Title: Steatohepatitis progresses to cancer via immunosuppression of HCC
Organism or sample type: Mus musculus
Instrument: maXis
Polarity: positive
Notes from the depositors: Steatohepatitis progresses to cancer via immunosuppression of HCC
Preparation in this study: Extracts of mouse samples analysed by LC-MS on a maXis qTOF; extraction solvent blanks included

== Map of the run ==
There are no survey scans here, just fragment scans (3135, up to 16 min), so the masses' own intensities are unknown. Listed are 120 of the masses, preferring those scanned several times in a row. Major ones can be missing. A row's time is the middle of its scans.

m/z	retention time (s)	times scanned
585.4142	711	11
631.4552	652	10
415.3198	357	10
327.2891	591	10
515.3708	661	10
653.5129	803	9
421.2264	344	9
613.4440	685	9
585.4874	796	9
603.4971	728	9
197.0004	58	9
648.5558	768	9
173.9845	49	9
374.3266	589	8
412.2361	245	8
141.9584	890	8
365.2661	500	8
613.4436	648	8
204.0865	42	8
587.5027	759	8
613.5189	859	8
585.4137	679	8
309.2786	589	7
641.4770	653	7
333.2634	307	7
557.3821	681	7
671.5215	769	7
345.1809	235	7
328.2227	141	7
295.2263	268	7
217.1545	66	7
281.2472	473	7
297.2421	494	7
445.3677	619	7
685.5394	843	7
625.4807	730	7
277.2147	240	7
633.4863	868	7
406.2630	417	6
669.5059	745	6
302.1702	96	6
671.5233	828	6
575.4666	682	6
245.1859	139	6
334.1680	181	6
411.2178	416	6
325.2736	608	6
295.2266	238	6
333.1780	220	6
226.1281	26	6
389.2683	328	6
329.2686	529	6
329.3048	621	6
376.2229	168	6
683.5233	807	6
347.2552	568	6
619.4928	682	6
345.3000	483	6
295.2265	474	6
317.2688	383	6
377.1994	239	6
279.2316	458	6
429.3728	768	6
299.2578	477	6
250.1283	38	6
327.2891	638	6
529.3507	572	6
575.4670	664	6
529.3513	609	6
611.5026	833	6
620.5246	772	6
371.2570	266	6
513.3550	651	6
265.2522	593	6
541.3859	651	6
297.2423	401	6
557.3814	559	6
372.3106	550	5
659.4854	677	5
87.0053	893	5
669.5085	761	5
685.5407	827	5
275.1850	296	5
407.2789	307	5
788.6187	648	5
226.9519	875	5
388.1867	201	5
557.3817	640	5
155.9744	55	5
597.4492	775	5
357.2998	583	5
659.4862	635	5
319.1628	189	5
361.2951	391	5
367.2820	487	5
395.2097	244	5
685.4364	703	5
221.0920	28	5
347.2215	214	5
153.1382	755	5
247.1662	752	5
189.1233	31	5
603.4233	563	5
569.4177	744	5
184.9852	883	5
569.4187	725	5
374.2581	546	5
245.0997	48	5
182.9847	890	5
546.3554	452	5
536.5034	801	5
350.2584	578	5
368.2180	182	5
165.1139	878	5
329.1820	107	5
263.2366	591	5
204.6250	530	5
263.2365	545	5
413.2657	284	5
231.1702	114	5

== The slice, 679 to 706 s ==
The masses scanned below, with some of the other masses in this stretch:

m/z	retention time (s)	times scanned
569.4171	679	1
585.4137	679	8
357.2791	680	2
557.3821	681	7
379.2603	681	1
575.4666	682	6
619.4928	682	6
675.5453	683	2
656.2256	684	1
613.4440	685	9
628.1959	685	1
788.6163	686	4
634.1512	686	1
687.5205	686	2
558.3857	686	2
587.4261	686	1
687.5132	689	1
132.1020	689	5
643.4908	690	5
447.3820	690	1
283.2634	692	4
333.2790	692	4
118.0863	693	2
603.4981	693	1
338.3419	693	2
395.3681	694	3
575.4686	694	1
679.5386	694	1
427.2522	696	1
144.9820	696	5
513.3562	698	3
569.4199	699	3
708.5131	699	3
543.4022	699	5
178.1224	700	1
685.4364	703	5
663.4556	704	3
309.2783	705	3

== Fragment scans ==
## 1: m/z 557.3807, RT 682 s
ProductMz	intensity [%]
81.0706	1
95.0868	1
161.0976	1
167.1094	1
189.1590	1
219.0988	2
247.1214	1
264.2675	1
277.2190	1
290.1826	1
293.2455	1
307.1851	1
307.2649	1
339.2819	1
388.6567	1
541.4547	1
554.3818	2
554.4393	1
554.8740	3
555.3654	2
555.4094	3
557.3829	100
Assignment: Small ions: 81.0706 C6H9+.

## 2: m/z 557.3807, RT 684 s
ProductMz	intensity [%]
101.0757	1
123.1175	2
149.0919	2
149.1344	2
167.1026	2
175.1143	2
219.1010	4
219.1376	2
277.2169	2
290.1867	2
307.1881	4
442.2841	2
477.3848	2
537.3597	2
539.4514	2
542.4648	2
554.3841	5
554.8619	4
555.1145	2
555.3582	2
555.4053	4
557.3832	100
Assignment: Small ions: 149.0919 C5H13N2O3+, 123.1175 C9H15+.

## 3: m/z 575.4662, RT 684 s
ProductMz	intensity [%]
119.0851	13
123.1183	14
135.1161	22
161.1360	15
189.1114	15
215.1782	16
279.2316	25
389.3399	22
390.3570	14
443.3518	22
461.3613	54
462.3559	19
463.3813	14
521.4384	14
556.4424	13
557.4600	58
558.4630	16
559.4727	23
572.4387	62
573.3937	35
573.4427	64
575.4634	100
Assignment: Small ions: 135.1161 C10H15+, 119.0851 C9H11+.

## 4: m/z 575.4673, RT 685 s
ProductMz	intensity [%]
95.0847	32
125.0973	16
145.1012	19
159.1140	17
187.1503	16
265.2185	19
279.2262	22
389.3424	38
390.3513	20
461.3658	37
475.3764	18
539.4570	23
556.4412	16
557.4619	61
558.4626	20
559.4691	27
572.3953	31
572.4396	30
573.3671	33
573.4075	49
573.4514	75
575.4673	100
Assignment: Best ion formula, uncertain: C36H63O5+.

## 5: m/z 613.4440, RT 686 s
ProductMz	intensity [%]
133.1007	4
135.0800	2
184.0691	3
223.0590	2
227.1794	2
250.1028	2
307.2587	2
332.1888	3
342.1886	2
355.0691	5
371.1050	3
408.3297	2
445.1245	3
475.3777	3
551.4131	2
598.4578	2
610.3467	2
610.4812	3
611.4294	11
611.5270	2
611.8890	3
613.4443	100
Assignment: Best ion formula, uncertain: C36H62NaO6+.

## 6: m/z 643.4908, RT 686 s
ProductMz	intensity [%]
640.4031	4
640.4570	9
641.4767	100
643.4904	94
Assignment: Best ion formula, uncertain: C38H68NaO6+. A better scan would help confirm this.

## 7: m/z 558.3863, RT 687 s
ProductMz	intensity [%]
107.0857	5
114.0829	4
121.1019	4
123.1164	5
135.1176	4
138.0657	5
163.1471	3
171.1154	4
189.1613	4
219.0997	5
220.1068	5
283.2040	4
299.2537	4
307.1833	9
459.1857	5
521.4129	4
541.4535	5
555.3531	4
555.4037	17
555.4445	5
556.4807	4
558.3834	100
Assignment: Small ions: 138.0657 C6H8N3O+, 135.1176 C10H15+, 123.1164 C9H15+, 121.1019 C9H13+, 107.0857 C8H11+.

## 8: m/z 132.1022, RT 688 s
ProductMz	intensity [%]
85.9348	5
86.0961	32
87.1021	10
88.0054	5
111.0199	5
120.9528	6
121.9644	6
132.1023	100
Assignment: The ion is C6H14NO2+. A better scan would help confirm this.

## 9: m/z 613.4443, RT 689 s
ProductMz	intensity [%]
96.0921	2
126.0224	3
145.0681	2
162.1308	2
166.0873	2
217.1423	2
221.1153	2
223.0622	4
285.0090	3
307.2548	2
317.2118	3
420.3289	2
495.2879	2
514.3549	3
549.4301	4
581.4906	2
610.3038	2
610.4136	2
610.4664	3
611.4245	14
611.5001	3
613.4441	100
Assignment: Neutral losses: CH2O2 + H2O to 549.4301.

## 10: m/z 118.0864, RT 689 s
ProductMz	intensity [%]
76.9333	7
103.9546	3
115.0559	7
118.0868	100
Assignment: The ion is C5H12NO2+.

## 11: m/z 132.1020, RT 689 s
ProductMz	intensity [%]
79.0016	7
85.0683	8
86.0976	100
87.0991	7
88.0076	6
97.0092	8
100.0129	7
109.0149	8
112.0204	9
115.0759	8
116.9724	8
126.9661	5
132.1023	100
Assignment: The ion is C6H14NO2+. A better scan would help confirm this.

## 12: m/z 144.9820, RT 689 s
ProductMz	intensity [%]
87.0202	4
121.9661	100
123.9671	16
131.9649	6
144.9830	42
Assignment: Reads as inorganic or metal-containing ion. Estimated probability 0.80.

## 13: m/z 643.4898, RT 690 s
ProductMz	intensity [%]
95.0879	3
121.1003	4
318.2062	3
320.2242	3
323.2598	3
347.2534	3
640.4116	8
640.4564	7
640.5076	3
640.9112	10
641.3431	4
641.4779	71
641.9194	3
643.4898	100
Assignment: Best ion formula, uncertain: C38H68NaO6+. A better scan would help confirm this.

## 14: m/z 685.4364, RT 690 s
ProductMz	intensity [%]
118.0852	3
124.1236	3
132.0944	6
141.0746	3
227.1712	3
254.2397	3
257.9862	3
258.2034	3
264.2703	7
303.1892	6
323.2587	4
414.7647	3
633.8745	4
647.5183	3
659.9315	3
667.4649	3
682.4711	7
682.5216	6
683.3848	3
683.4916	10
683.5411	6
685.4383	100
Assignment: The ion is C42H63NaO4P+. Another ion of the same compound would help confirm this.

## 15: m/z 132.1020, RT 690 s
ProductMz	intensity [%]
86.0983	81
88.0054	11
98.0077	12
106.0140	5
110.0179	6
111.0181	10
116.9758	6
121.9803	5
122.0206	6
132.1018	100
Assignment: The ion is C6H14NO2+. A better scan would help confirm this.

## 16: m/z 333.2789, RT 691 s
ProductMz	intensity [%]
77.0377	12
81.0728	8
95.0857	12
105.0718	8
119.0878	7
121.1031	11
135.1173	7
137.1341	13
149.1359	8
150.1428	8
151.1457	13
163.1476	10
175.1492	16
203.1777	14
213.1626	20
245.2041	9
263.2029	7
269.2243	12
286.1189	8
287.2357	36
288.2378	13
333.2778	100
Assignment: Best ion formula, uncertain: C22H37O2+.

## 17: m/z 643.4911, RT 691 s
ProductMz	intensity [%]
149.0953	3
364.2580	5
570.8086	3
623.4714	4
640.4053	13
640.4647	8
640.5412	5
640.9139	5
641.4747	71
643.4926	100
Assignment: Best ion formula, uncertain: C38H68NaO6+.

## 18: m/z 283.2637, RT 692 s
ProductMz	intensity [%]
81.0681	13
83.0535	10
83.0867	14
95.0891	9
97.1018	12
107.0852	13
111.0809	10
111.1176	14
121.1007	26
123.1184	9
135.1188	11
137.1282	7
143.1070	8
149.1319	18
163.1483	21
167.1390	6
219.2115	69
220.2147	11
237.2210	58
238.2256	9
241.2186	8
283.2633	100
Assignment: Ion C18H35O2+, likely [M+H]+ of C18H34O2; structure open. Estimated probability 0.83. Class: Fatty Acyls.
Peak formulas, by exact mass: 97.1018 = C7H13+; 107.0852 = C8H11+; 111.0809 = C7H11O+; 111.1176 = C8H15+; 121.1007 = C9H13+; 143.1070 = C8H15O2+; 149.1319 = C11H17+; 219.2115 = C16H27+; 237.2210 = C16H29O+ (loss of C2H6O); 283.2633 = precursor

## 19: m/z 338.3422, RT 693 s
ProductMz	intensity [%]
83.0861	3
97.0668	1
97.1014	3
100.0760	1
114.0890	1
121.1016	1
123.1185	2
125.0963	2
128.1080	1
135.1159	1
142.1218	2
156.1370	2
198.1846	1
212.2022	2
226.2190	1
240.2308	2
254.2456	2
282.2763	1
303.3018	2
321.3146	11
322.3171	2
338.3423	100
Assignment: Ion C22H44NO+, likely [M+H]+ of C22H43NO; structure open. A better scan would help confirm this. Estimated probability 0.76.
Peak formulas, by exact mass: 83.0861 = C6H11+; 97.1014 = C7H13+; 100.0760 = C5H10NO+; 121.1016 = C9H13+; 125.0963 = C8H13O+; 128.1080 = C7H14NO+; 142.1218 = C8H16NO+; 198.1846 = C12H24NO+; 212.2022 = C13H26NO+; 321.3146 = C22H41O+ (loss of NH3); 338.3423 = precursor

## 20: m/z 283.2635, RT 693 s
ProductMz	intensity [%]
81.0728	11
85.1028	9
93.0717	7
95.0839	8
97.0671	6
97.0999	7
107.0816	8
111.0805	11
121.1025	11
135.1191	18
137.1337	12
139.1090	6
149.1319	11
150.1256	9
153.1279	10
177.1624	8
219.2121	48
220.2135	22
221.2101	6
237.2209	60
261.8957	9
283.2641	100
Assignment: The ion is C18H35O2+. A better scan would help confirm this.

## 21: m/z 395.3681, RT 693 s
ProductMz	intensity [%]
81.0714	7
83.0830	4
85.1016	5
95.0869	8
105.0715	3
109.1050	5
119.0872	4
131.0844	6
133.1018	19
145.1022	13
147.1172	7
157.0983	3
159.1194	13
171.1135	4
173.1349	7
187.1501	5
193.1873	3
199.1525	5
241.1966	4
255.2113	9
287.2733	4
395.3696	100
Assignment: Best ion formula, uncertain: C29H47+. A better scan would help confirm this.

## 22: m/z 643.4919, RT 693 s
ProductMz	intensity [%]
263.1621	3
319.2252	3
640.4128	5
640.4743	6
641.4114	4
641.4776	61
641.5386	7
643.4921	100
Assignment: Best ion formula, uncertain: C38H68NaO6+. A better scan would help confirm this.

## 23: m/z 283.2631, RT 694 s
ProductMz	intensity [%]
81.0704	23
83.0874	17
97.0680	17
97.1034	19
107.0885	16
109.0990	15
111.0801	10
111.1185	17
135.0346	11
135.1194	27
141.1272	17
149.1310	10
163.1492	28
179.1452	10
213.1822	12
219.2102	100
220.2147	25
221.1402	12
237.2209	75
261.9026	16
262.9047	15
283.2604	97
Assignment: Neutral losses: C2H6O to 237.2209. Small ions: 81.0704 C6H9+. Candidate ion formulas, none certain: C18H35O2+ 0.38.

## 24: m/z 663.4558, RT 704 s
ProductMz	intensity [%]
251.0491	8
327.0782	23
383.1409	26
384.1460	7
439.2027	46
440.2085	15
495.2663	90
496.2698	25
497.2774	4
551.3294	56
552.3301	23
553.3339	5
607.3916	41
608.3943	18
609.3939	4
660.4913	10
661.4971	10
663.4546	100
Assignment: [M+H]+, C42H63O4P, CC(C)(C)c1ccc(OP(=O)(Oc2ccc(C(C)(C)C)cc2C(C)(C)C)Oc2ccc(C(C)(C)C)cc2C(C)(C)C)c(C(C)(C)C)c1, Tris(2,4-di-tert-butylphenyl)phosphate [level 2]. Belongs to Organic phosphoric acids and derivatives.
Peak formulas, by exact mass: 327.0782 = C18H16O4P+; 383.1409 = C22H24O4P+; 439.2027 = C26H32O4P+; 495.2663 = C30H40O4P+; 551.3294 = C34H48O4P+; 607.3916 = C38H56O4P+ (loss of C4H8); 663.4546 = precursor

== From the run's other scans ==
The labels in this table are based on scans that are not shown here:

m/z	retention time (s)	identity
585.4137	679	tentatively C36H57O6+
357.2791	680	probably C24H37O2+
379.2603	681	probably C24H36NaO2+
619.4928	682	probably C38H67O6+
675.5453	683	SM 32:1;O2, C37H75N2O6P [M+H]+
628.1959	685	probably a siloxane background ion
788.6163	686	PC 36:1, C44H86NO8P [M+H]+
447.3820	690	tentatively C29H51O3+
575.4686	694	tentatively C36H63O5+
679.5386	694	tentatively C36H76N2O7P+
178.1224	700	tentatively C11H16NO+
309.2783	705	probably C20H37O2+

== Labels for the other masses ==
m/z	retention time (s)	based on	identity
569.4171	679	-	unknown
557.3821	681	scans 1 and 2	unknown
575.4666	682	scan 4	tentatively C36H63O5+
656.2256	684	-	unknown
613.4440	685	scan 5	tentatively C36H62NaO6+
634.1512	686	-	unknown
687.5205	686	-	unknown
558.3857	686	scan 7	unknown
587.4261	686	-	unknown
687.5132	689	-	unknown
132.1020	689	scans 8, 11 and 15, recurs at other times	probably C6H14NO2+ (perhaps background, or a peak's tail)
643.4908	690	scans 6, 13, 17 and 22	tentatively C38H68NaO6+
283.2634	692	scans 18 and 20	probably C18H34O2 [M+H]+
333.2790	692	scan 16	tentatively C22H37O2+
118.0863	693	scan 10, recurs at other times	probably C5H12NO2+ (perhaps background, or a peak's tail)
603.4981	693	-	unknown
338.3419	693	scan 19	probably C22H43NO [M+H]+
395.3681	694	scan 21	tentatively C29H47+
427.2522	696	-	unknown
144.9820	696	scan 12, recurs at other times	probably an inorganic or metal-containing ion (perhaps background, or a peak's tail)
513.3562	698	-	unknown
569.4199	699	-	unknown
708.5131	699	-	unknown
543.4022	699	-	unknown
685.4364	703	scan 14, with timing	probably [M+Na]+ of the molecule that gives 663.4556 (putatively Tris(2,4-di-tert-butylphenyl)phosphate), usually a lab contaminant
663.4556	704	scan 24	putatively Tris(2,4-di-tert-butylphenyl)phosphate, C42H63O4P [M+H]+, usually a lab contaminant

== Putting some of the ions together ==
- At 704 s, 2 masses probably come from one molecule, putatively Tris(2,4-di-tert-butylphenyl)phosphate (C42H63O4P), usually a lab contaminant: 663.4556 [M+H]+ and 685.4364 [M+Na]+.